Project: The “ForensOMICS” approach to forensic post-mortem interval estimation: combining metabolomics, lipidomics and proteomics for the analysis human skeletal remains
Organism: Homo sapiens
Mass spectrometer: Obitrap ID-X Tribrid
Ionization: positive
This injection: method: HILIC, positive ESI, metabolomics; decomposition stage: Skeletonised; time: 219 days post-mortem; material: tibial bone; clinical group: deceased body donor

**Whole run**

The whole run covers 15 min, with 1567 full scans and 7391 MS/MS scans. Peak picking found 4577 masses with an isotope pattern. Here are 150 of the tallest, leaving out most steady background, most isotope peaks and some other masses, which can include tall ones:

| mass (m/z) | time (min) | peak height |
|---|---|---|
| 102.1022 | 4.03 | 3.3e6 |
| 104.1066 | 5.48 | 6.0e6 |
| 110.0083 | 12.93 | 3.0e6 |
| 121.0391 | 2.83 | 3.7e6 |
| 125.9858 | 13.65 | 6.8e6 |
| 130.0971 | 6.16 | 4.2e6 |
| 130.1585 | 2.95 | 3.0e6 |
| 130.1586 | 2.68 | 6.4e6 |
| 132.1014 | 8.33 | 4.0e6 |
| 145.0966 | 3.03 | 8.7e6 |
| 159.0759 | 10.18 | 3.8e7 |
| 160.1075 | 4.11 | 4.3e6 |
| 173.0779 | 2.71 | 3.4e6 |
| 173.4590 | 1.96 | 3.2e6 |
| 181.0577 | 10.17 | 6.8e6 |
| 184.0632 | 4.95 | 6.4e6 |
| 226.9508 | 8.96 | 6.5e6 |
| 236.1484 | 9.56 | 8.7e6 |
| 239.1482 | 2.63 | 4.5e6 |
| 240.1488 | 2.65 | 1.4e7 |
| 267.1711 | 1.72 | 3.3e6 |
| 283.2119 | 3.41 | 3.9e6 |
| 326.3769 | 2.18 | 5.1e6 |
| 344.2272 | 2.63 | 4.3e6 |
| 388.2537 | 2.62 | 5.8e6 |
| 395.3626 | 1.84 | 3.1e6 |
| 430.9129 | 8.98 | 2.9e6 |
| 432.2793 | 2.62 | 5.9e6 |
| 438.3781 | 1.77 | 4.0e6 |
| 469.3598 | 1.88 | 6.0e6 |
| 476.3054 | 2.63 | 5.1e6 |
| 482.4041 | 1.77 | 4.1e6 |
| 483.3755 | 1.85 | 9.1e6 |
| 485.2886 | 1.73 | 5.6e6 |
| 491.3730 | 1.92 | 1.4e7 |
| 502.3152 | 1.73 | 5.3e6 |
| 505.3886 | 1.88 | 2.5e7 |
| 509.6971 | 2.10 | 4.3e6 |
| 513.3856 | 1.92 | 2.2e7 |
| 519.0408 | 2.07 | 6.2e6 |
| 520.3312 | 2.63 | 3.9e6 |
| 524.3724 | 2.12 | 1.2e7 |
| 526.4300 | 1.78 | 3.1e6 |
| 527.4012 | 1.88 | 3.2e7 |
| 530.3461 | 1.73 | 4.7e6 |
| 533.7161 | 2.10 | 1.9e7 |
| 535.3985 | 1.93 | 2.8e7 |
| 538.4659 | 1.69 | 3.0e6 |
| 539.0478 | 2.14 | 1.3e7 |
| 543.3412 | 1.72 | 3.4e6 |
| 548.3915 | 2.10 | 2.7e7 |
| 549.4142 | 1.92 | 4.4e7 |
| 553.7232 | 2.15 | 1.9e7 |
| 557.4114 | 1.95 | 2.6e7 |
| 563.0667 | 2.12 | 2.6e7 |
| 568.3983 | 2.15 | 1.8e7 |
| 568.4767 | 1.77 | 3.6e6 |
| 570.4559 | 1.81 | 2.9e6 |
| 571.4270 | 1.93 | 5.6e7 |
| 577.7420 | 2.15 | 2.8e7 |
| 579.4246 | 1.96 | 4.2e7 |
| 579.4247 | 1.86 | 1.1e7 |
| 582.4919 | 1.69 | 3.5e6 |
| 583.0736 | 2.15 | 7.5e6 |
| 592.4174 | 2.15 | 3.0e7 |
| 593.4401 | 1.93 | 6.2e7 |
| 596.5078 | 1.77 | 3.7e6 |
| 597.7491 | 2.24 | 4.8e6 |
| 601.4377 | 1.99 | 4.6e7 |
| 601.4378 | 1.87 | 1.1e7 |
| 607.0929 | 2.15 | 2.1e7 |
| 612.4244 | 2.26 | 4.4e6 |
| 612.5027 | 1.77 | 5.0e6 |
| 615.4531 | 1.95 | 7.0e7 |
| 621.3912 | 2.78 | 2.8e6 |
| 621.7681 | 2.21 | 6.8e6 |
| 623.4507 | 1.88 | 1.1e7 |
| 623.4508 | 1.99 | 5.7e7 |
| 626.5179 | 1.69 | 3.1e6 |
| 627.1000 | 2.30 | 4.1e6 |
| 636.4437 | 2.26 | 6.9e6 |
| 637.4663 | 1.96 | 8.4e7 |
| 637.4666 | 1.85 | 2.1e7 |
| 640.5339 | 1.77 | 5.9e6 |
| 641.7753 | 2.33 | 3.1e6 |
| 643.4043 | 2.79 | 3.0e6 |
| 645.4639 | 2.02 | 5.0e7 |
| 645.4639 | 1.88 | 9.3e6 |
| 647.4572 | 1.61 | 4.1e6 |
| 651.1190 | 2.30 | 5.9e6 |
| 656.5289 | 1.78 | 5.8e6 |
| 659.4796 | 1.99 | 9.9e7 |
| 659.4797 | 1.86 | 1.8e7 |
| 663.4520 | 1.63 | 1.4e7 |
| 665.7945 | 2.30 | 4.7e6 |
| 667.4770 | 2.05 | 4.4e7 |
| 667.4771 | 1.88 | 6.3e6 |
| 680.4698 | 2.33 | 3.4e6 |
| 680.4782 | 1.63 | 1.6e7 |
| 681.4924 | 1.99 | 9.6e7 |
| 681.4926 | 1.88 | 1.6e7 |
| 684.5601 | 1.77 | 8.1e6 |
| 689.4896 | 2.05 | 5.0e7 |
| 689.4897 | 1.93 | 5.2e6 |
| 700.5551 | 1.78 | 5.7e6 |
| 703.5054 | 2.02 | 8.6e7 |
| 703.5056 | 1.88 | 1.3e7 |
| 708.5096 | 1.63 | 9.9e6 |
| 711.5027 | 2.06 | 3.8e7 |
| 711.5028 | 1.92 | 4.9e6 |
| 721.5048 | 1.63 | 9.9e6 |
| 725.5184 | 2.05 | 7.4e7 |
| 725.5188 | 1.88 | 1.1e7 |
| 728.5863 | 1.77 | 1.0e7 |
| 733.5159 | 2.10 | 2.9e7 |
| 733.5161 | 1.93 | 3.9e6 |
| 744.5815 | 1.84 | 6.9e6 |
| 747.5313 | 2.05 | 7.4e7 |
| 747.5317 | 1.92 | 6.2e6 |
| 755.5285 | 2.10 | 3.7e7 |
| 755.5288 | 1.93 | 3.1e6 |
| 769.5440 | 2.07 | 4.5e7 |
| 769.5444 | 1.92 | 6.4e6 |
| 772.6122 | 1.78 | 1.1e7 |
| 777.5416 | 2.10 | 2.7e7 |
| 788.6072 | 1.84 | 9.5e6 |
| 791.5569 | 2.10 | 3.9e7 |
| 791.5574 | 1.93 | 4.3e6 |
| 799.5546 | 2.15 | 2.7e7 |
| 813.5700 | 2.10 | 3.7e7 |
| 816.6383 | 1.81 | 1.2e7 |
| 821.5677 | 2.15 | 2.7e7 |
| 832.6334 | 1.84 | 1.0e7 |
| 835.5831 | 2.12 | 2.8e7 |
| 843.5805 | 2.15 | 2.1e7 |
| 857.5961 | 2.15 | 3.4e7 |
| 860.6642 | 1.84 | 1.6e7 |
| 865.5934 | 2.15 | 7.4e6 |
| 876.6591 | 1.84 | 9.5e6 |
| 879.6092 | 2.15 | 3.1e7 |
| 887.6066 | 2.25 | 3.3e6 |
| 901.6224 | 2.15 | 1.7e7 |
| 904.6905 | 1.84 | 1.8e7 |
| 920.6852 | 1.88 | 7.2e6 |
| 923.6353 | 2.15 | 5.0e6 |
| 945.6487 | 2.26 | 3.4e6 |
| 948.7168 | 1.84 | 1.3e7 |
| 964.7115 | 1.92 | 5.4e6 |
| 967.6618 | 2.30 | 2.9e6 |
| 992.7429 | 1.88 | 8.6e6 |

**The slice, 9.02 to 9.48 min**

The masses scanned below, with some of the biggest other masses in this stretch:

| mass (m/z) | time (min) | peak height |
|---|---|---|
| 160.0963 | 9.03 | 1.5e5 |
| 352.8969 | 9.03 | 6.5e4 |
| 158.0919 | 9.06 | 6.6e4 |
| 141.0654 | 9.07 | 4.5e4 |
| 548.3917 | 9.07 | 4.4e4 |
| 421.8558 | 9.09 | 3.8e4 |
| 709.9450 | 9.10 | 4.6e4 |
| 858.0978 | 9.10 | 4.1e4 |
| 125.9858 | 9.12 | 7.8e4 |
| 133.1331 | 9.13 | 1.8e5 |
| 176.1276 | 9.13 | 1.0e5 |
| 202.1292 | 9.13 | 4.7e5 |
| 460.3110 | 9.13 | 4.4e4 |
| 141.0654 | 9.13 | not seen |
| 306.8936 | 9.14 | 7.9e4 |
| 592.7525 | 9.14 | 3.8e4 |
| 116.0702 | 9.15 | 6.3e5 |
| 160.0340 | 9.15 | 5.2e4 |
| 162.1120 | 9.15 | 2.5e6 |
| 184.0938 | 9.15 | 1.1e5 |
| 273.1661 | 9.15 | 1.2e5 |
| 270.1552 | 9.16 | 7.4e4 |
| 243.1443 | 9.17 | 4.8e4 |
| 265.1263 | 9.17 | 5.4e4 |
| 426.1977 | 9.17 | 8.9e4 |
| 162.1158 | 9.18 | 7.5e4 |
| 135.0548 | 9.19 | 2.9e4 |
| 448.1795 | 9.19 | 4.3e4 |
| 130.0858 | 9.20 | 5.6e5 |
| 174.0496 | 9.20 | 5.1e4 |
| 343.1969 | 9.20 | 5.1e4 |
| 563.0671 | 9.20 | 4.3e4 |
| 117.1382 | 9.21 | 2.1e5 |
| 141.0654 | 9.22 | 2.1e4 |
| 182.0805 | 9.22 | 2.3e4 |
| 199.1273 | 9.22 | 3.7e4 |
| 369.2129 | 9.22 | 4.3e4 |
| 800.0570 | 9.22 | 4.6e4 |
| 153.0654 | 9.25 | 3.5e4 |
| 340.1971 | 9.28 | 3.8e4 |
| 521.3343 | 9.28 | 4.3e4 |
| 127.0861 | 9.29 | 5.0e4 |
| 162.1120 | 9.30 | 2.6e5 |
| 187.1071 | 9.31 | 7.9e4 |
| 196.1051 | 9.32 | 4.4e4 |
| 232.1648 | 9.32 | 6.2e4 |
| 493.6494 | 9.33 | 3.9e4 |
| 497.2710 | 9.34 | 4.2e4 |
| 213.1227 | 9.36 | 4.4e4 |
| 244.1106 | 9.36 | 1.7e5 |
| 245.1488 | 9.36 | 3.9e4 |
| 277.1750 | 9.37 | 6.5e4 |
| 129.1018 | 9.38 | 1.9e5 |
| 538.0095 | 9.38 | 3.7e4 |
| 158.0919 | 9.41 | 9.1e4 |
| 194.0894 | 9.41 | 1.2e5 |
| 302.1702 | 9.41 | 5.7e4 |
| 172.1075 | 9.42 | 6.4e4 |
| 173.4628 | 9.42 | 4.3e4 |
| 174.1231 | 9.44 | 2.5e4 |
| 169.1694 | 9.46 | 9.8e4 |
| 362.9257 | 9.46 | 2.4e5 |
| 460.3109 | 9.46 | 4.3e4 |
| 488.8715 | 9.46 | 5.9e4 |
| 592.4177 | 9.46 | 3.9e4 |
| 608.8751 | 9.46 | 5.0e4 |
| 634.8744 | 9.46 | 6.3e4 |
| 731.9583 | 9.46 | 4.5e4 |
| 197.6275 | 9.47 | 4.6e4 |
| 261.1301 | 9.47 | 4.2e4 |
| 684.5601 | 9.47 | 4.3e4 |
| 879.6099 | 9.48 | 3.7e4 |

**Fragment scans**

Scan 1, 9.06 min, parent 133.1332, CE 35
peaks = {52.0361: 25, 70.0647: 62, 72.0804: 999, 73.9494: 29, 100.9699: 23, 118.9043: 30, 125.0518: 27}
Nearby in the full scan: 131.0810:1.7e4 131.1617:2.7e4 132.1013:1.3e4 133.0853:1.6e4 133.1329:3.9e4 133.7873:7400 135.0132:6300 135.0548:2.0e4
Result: Ion C6H17N2O+, likely [M+H]+ of C6H16N2O; structure open. Estimated probability 0.78. Likely class: Organonitrogen compounds.
Assigned peaks:
  72.0804 C4H10N+
  70.0647 C4H8N+
Structure candidates for C6H16N2O [M+H]+, most likely first:
  2-[2-(dimethylamino)ethoxy]ethanamine, CN(C)CCOCCN: 0.13
  CCNCC[N+](C)(C)[O-] (in silico): 0.07
  CNCC(C)(CN)CO (in silico): 0.03
  not listed: 0.77

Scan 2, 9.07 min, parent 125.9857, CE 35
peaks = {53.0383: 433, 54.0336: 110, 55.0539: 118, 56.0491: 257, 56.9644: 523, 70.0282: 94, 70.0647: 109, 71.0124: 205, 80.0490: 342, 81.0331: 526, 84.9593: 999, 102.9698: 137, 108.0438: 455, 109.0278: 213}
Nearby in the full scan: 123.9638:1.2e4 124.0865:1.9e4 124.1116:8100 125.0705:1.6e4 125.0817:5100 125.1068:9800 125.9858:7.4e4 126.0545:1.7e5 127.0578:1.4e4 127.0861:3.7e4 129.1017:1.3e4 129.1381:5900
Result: Not annotated. The spectrum may be mixed.

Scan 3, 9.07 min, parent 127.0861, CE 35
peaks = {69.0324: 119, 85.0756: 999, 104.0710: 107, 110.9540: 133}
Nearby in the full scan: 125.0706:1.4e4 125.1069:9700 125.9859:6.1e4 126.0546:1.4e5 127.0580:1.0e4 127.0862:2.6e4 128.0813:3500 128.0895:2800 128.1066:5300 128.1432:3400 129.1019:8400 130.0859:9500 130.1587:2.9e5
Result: Ion C6H11N2O+, likely [M+H]+ of C6H10N2O; structure open. Estimated probability 0.79.
Assigned peaks:
  85.0756 C4H9N2+
  69.0324 C4H5O+

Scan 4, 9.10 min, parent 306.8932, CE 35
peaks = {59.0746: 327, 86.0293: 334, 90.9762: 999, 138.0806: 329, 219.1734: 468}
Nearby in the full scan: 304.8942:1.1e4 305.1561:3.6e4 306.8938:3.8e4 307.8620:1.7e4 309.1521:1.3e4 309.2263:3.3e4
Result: Likely inorganic or metal-containing ion. A better scan would help confirm this. Estimated probability 0.78.

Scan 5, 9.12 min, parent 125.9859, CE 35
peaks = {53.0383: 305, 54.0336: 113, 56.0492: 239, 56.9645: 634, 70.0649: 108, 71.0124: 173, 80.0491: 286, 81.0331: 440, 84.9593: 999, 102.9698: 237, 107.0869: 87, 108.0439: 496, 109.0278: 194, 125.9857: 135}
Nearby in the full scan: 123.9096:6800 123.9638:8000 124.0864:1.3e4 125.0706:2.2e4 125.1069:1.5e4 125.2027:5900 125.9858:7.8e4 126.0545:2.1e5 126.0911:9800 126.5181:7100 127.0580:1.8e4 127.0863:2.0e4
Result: Unknown. The spectrum may be mixed.

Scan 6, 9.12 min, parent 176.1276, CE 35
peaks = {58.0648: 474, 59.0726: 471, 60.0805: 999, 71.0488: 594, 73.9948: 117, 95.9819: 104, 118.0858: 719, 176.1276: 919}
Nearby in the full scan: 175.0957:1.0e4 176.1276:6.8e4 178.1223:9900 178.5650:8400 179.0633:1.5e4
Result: Composition C8H18NO3+; not identified further. Estimated probability 1.00. Likely class: Carboxylic acids and derivatives.
Assigned peaks:
  176.1276 C8H18NO3+ precursor
  118.0858 C5H12NO2+
  71.0488 C4H7O+
  60.0805 C3H10N+
  58.0648 C3H8N+

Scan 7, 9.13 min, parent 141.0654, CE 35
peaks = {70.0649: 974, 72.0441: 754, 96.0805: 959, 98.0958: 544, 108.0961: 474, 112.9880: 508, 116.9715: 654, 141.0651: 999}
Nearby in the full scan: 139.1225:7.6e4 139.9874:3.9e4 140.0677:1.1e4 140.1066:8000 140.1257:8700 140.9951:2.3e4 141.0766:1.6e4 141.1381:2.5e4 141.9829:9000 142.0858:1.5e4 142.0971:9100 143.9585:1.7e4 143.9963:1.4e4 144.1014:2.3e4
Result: Ion C6H9N2O2+, likely [M+H]+ of C6H8N2O2; structure open.

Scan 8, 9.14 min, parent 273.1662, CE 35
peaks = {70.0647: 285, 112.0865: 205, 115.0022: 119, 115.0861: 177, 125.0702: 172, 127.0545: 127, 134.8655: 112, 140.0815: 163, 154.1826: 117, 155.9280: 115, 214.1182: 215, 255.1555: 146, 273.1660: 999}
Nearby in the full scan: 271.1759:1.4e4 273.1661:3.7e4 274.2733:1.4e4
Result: Ion C10H21N6O3+, likely [M+H]+ of C10H20N6O3; structure open. Estimated probability 0.91. Likely class: Carboxylic acids and derivatives. A better scan would help confirm this.
Assigned peaks:
  273.1660 C10H21N6O3+ precursor
  255.1555 C10H19N6O2+
  214.1182 C9H16N3O3+
  140.0815 C6H10N3O+
  125.0702 C6H9N2O+
  115.0861 C5H11N2O+
  112.0865 C5H10N3+
  70.0647 C4H8N+
Structure candidates for C10H20N6O3 [M+H]+, most likely first:
  NC(N)=NCCCC(N)C(=O)NCC(=O)NCC=O: 0.15
  CC(=O)NC(CCCN=C(N)N)C(=O)NCC(N)=O (in silico): 0.12
  NCC(=O)NC(CCCN=C(N)N)C(=O)NCC=O: 0.04
  not listed: 0.69

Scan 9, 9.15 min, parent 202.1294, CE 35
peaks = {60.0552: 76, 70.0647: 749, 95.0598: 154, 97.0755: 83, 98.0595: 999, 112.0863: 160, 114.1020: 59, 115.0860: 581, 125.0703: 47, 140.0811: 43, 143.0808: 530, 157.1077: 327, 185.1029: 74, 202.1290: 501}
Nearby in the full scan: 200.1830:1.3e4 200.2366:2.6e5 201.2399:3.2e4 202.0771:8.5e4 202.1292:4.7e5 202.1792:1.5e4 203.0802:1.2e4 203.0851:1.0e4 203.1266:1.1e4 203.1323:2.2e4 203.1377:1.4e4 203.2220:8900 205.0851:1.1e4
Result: Ion C7H16N5O2+, likely [M+H]+ of C7H15N5O2; structure open. Estimated probability 0.99. Likely class: Carboxylic acids and derivatives.
Assigned peaks:
  202.1290 C7H16N5O2+ precursor
  185.1029 C7H13N4O2+
  157.1077 C6H13N4O+
  143.0808 C6H11N2O2+
  140.0811 C6H10N3O+
  125.0703 C6H9N2O+
  115.0860 C5H11N2O+
  114.1020 C5H12N3+
  112.0863 C5H10N3+
  98.0595 C5H8NO+
  97.0755 C5H9N2+
  95.0598 C5H7N2+
  70.0647 C4H8N+
Structure candidates for C7H15N5O2 [M+H]+, most likely first:
  NC(N)=NCCCC(N)C(=O)NC=O (in silico): 0.08
  5-(diaminomethylideneamino)-2-formamidopentanamide, NC(=O)C(CCCN=C(N)N)NC=O (in silico): 0.07
  2-(diaminomethylideneamino)-5-formamidopentanamide, NC(=O)C(CCCNC=O)N=C(N)N: 0.03
  not listed: 0.82

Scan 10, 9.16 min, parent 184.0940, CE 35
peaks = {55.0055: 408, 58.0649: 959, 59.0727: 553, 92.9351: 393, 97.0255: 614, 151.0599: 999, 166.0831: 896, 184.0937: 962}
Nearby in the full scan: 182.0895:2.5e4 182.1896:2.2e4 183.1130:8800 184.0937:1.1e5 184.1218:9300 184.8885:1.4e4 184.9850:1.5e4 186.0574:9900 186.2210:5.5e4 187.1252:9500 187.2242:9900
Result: Ion C7H15NNaO3+, likely [M+Na]+ of C7H15NO3; structure open. This ion alone may not settle the call. Estimated probability 0.71.
Assigned peaks:
  184.0937 C7H15NNaO3+ precursor
  166.0831 C7H13NNaO2+
  97.0255 C3H6NaO2+
  58.0649 C3H8N+

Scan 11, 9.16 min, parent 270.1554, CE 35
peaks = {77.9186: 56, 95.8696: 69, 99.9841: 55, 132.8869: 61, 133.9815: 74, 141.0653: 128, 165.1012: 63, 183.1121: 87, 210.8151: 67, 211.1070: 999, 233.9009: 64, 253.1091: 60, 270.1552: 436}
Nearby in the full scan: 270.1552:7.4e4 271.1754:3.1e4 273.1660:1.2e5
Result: Ion C11H20N5O3+, likely [M+H]+ of C11H19N5O3; structure open. Estimated probability 0.92. Likely class: Carboxylic acids and derivatives. A better scan would help confirm this.
Assigned peaks:
  270.1552 C11H20N5O3+ precursor
  211.1070 C10H15N2O3+
  183.1121 C9H15N2O2+
  165.1012 C9H13N2O+
  141.0653 C6H9N2O2+
Structure candidates for C11H19N5O3 [M+H]+, most likely first:
  N=C(N)NCCCC1NC(=O)C2CC(O)CN2C1=O (in silico): 0.18
  not listed: 0.82

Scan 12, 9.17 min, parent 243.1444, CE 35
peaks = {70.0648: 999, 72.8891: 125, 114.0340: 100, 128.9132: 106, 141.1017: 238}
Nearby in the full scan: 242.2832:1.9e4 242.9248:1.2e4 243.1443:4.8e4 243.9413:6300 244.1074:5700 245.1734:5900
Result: Ion formula probably C10H19N4O3+. Estimated probability 0.79. Likely class: Carboxylic acids and derivatives.
Assigned peaks:
  141.1017 C7H13N2O+
  70.0648 C4H8N+
Structure candidates for C10H18N4O3 [M+H]+, most likely first:
  CC(NC(=O)C1CCCN1)C(=O)NCC(N)=O (in silico): 0.10
  not listed: 0.90

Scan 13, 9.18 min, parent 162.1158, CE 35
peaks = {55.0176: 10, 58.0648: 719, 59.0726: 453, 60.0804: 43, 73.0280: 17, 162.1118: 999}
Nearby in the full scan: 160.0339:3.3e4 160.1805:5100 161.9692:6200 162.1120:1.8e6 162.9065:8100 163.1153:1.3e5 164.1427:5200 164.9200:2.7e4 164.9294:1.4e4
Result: Not annotated. The spectrum may be mixed.

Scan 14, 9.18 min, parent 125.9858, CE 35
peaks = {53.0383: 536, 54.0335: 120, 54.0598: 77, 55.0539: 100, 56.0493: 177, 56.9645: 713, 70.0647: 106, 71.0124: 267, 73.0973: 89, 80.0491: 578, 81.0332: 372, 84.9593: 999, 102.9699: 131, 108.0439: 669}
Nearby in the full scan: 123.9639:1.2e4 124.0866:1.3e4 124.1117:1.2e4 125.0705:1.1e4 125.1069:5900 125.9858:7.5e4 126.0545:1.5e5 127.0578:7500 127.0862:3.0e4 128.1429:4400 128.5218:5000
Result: Unknown. The spectrum may be mixed.

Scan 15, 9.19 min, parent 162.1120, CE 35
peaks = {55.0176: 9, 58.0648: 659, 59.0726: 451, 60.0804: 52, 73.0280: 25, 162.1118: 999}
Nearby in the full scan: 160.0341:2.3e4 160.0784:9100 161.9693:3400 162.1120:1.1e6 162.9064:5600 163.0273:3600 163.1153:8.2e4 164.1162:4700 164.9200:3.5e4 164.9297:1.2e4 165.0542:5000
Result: Elutes with scan 10, and together they fit one molecule, C7H15NO3, as [M+Na]+ there and [M+H]+ here. So this ion is probably C7H16NO3+.
Assigned peaks:
  162.1118 C7H16NO3+ precursor
  60.0804 C3H10N+
  58.0648 C3H8N+

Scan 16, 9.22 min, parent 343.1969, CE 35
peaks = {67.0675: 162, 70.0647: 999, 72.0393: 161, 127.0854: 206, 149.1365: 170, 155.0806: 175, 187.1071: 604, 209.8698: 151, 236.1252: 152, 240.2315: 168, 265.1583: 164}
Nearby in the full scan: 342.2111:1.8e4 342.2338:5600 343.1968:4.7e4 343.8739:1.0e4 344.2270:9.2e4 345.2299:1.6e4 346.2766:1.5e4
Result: Ion C15H27N4O5+, likely [M+H]+ of C15H26N4O5; structure open. Estimated probability 0.92. Likely class: Polypeptides.
Assigned peaks:
  236.1252 C11H16N4O2+•
  187.1071 C8H15N2O3+
  155.0806 C7H11N2O2+
  127.0854 C6H11N2O+
  70.0647 C4H8N+
Structure candidates for C15H26N4O5 [M+H]+, most likely first:
  CC(NC(=O)C1CCCN1C(=O)CNC(=O)C(N)C(C)C)C(=O)O (in silico): 0.23
  not listed: 0.77

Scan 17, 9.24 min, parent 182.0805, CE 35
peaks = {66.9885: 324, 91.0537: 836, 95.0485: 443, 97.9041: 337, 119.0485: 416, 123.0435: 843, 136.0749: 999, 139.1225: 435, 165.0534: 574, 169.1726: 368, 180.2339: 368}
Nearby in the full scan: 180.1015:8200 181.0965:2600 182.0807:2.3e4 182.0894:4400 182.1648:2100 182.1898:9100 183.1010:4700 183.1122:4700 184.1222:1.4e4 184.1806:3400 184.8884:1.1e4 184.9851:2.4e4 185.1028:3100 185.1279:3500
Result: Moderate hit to Tyrosine, NC(Cc1ccc(O)cc1)C(=O)O; C9H11NO3 as [M+H]+. The formula is firmer than the structure. (Organic acids and derivatives / Carboxylic acids and derivatives).
Assigned peaks:
  165.0534 C9H9O3+
  136.0749 C8H10NO+
  123.0435 C7H7O2+
  119.0485 C8H7O+
  95.0485 C6H7O+
  91.0537 C7H7+

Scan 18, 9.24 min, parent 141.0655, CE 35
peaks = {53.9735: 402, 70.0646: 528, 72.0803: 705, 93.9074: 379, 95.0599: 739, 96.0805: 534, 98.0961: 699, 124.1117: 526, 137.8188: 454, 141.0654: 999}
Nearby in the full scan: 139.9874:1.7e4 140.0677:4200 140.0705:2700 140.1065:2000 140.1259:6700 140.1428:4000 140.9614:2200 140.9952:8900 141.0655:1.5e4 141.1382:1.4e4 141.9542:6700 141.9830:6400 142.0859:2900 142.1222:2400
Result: Composition C6H9N2O2+; not identified further. A better scan would help confirm this. Much of the strong signal is not assigned to this ion. The spectrum may be mixed.

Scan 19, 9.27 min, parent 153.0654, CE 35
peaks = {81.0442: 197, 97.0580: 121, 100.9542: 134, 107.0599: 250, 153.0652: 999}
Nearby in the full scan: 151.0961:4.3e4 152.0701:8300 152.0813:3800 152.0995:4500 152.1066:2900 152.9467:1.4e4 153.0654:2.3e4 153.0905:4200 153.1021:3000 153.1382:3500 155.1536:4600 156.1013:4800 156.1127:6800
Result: Ion C7H9N2O2+, likely [M+H]+ of C7H8N2O2; structure open. Estimated probability 0.83. The spectrum may be mixed.
Assigned peaks:
  153.0652 C7H9N2O2+ precursor
  107.0599 C6H7N2+
  81.0442 C4H5N2+
Structure candidates for C7H8N2O2 [M+H]+, most likely first:
  3-(pyrimidin-2-yl)propanoic acid, O=C(O)CCc1ncccn1: 0.11
  4-(1H-imidazol-5-yl)but-3-enoic acid, O=C(O)CC=Cc1cnc[nH]1: 0.05
  not listed: 0.84

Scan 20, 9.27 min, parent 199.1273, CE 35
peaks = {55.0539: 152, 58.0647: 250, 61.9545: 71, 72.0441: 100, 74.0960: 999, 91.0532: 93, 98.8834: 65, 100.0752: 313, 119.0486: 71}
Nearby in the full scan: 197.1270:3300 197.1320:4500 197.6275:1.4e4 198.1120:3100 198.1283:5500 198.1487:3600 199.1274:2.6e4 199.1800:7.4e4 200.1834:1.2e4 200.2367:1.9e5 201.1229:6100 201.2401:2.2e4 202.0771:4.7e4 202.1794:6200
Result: Unknown. The spectrum may be mixed.

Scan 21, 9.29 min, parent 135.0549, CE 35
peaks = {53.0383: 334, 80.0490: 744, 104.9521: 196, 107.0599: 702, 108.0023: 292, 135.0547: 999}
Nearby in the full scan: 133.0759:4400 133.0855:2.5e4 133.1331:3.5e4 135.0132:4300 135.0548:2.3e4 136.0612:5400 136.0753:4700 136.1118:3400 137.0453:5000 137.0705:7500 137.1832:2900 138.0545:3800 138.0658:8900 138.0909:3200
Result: Composition C7H7N2O+; not identified further. Estimated probability 1.00.
Assigned peaks:
  135.0547 C7H7N2O+ precursor
  107.0599 C6H7N2+
  80.0490 C5H6N+
  53.0383 C4H5+

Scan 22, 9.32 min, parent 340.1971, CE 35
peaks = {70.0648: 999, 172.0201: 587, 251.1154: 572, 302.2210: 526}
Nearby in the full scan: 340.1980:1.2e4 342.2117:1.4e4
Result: Composition C15H26N5O4+; not identified further. A better scan would help confirm this.

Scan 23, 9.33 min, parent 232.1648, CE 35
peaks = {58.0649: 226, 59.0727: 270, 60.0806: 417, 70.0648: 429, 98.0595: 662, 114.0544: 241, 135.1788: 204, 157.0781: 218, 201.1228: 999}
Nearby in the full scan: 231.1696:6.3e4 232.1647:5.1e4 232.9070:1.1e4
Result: Ion formula probably C10H22N3O3+. Estimated probability 0.57.
Assigned peaks:
  201.1228 C9H17N2O3+
  114.0544 C5H8NO2+
  98.0595 C5H8NO+
  70.0648 C4H8N+
  60.0806 C3H10N+
  58.0649 C3H8N+

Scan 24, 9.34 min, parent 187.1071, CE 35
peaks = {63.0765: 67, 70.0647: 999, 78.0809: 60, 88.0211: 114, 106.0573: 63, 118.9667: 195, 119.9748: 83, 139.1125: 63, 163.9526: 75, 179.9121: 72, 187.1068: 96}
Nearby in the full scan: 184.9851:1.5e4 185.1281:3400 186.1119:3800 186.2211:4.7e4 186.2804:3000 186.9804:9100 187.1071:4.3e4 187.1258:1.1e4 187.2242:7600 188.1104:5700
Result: Ion C8H15N2O3+, likely [M+H]+ of C8H14N2O3; structure open. A better scan would help confirm this. Estimated probability 0.79.
Assigned peaks:
  187.1068 C8H15N2O3+ precursor
  70.0647 C4H8N+
Structure candidates for C8H14N2O3 [M+H]+, most likely first:
  Alanyl-proline, CC(N)C(=O)N1CCCC1C(=O)O: 0.20
  H-pro-ala-oh, CC(NC(=O)C1CCCN1)C(=O)O: 0.06
  not listed: 0.74

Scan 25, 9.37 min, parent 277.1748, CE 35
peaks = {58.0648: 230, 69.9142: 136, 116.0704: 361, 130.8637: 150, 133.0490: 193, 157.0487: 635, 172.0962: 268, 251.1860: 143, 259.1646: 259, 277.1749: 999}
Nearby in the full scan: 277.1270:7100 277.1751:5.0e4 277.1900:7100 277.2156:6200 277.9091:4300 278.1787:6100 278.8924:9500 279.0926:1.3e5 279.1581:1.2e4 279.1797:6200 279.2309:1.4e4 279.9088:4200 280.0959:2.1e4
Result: Ion formula probably C12H25N2O5+. This ion alone may not settle the call. Estimated probability 0.90.
Assigned peaks:
  277.1749 C12H25N2O5+ precursor
  259.1646 C12H23N2O4+
  172.0962 C8H14NO3+
  133.0490 C5H9O4+
  116.0704 C5H10NO2+
  58.0648 C3H8N+

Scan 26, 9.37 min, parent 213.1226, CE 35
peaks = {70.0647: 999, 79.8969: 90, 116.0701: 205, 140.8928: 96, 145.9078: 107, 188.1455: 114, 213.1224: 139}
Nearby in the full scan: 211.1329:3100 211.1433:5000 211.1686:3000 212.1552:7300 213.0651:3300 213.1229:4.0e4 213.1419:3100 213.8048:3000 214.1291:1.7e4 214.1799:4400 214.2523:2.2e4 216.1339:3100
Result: Ion C10H17N2O3+, likely [M+H]+ of C10H16N2O3; structure open. Estimated probability 0.83. Likely class: Carboxylic acids and derivatives.
Assigned peaks:
  213.1224 C10H17N2O3+ precursor
  116.0701 C5H10NO2+
  70.0647 C4H8N+
Structure candidates for C10H16N2O3 [M+H]+, most likely first:
  Pro-Pro, O=C(O)C1CCCN1C(=O)C1CCCN1: 0.26
  not listed: 0.74

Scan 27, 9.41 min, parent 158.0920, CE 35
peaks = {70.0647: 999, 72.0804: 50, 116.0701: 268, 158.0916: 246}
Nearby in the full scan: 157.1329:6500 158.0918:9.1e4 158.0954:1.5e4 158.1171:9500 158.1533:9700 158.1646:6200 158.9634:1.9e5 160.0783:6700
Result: Ion C6H12N3O2+, likely [M+H]+ of C6H11N3O2; structure open. Estimated probability 0.92.
Assigned peaks:
  158.0916 C6H12N3O2+ precursor
  116.0701 C5H10NO2+
  72.0804 C4H10N+
  70.0647 C4H8N+

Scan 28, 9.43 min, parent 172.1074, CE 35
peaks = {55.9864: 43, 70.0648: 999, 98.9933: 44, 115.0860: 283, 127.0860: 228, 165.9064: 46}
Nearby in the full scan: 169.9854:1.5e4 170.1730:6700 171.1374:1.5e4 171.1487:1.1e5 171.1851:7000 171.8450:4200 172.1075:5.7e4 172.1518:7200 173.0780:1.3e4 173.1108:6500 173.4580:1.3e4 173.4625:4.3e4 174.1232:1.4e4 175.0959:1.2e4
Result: Ion C7H14N3O2+, likely [M+H]+ of C7H13N3O2; structure open. Estimated probability 0.99. Likely class: Carboxylic acids and derivatives.
Assigned peaks:
  127.0860 C6H11N2O+
  115.0860 C5H11N2O+
  70.0648 C4H8N+
Structure candidates for C7H13N3O2 [M+H]+, most likely first:
  1-(2-aminoacetyl)pyrrolidine-2-carboxamide, NCC(=O)N1CCCC1C(N)=O: 0.25
  N-(2-aminoacetyl)pyrrolidine-2-carboxamide, NCC(=O)NC(=O)C1CCCN1: 0.03
  not listed: 0.72

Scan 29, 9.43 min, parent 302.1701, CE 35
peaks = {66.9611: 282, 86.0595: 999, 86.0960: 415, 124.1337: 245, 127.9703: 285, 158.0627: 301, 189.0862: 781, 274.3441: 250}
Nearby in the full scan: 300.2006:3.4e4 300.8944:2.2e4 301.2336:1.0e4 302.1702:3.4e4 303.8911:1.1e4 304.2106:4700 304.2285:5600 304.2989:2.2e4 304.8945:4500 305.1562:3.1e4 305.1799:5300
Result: Composition C13H24N3O5+; not identified further. A better scan would help confirm this. Estimated probability 0.91.
Assigned peaks:
  189.0862 C7H13N2O4+
  86.0960 C5H12N+
  86.0595 C4H8NO+

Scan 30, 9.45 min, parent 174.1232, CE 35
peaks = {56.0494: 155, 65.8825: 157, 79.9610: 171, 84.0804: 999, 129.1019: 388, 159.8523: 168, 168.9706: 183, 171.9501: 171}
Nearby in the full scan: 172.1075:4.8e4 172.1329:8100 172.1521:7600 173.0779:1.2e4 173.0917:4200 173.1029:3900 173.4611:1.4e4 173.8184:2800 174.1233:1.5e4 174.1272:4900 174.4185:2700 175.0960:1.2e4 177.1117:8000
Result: Composition C7H16N3O2+; not identified further. A better scan would help confirm this. Estimated probability 0.96.
Assigned peaks:
  129.1019 C6H13N2O+
  84.0804 C5H10N+
  56.0494 C3H6N+

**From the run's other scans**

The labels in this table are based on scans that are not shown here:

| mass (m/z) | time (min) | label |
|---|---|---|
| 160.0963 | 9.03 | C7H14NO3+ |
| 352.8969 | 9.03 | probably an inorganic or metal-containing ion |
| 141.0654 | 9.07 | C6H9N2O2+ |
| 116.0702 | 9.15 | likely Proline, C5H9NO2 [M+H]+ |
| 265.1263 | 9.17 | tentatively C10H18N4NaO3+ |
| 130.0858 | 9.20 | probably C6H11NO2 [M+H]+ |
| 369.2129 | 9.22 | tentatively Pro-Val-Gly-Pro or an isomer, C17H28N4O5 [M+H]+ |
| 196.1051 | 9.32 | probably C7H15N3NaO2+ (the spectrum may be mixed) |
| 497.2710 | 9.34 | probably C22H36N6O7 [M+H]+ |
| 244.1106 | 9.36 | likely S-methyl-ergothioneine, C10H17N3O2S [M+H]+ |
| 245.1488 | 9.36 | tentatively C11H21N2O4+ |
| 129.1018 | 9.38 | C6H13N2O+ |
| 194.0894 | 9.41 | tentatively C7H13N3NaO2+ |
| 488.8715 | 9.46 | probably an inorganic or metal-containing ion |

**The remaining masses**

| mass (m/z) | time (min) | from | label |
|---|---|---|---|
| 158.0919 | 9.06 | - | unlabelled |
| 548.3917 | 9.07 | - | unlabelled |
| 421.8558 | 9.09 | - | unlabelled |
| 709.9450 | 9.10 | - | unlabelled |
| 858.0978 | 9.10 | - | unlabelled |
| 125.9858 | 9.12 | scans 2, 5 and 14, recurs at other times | unlabelled (perhaps background, or a peak's tail) |
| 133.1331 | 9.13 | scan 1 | probably C6H16N2O [M+H]+ |
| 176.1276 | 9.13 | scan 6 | C8H18NO3+ |
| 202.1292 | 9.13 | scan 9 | probably C7H15N5O2 [M+H]+ |
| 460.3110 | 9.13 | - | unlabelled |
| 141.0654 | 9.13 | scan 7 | probably C6H8N2O2 [M+H]+ (not in the survey scan, so doubtful) |
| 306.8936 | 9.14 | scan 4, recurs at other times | probably an inorganic or metal-containing ion (perhaps background, or a peak's tail) |
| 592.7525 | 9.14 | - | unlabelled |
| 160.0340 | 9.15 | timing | probably [M+2Na-H]+ of the molecule that gives 116.0702 (likely Proline) |
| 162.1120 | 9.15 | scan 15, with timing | probably [M+H]+ of the molecule that gives 184.0938 (C7H15NO3) |
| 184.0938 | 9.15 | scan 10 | probably C7H15NO3 [M+Na]+ |
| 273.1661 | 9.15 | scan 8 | probably C10H20N6O3 [M+H]+ |
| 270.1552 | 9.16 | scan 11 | probably C11H19N5O3 [M+H]+ |
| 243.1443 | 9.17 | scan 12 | tentatively C10H19N4O3+ |
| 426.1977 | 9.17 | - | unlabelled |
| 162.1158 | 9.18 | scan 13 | unlabelled |
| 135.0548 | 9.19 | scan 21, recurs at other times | C7H7N2O+ (perhaps background, or a peak's tail) |
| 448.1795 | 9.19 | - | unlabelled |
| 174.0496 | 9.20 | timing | probably [M+2Na-H]+ of the molecule that gives 130.0858 (C6H11NO2) |
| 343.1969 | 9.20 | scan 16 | probably C15H26N4O5 [M+H]+ |
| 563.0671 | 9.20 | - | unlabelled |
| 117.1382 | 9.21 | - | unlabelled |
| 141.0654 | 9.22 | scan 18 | probably C6H9N2O2+ (the spectrum may be mixed) |
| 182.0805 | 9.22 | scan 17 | tentatively Tyrosine or an isomer, C9H11NO3 [M+H]+ |
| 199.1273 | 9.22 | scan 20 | unlabelled |
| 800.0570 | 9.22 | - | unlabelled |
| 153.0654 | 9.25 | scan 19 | probably C7H8N2O2 [M+H]+ (the spectrum may be mixed) |
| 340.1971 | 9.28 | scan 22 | probably C15H26N5O4+ |
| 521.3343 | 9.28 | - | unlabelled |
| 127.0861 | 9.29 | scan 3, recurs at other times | probably C6H10N2O [M+H]+ (perhaps background, or a peak's tail) |
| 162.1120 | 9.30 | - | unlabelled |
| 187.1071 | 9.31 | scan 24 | probably C8H14N2O3 [M+H]+ |
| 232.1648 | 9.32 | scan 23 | tentatively C10H22N3O3+ |
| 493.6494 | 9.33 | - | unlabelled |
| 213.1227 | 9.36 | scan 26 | probably C10H16N2O3 [M+H]+ |
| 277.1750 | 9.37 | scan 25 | tentatively C12H25N2O5+ |
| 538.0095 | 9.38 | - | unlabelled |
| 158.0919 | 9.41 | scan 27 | probably C6H11N3O2 [M+H]+ |
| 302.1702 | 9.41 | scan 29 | probably C13H24N3O5+ |
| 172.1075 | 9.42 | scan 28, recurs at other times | probably C7H13N3O2 [M+H]+ (perhaps background, or a peak's tail) |
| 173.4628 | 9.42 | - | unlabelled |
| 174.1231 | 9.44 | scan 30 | probably C7H16N3O2+ |
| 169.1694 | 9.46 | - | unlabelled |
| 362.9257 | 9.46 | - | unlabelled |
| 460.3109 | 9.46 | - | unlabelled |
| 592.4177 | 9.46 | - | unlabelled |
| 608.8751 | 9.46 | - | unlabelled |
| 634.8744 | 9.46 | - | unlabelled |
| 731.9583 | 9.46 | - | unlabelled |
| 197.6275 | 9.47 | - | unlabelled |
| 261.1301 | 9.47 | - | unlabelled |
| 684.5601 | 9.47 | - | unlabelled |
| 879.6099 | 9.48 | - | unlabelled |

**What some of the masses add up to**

- At 9.15 min, 2 masses probably come from one molecule, likely Proline (C5H9NO2): 116.0702 [M+H]+ and 160.0340 [M+2Na-H]+.
- At 9.15 min, 2 masses probably come from one molecule, C7H15NO3: 184.0938 [M+Na]+ and 162.1120 [M+H]+.
- At 9.20 min, 2 masses probably come from one molecule, C6H11NO2: 130.0858 [M+H]+ and 174.0496 [M+2Na-H]+.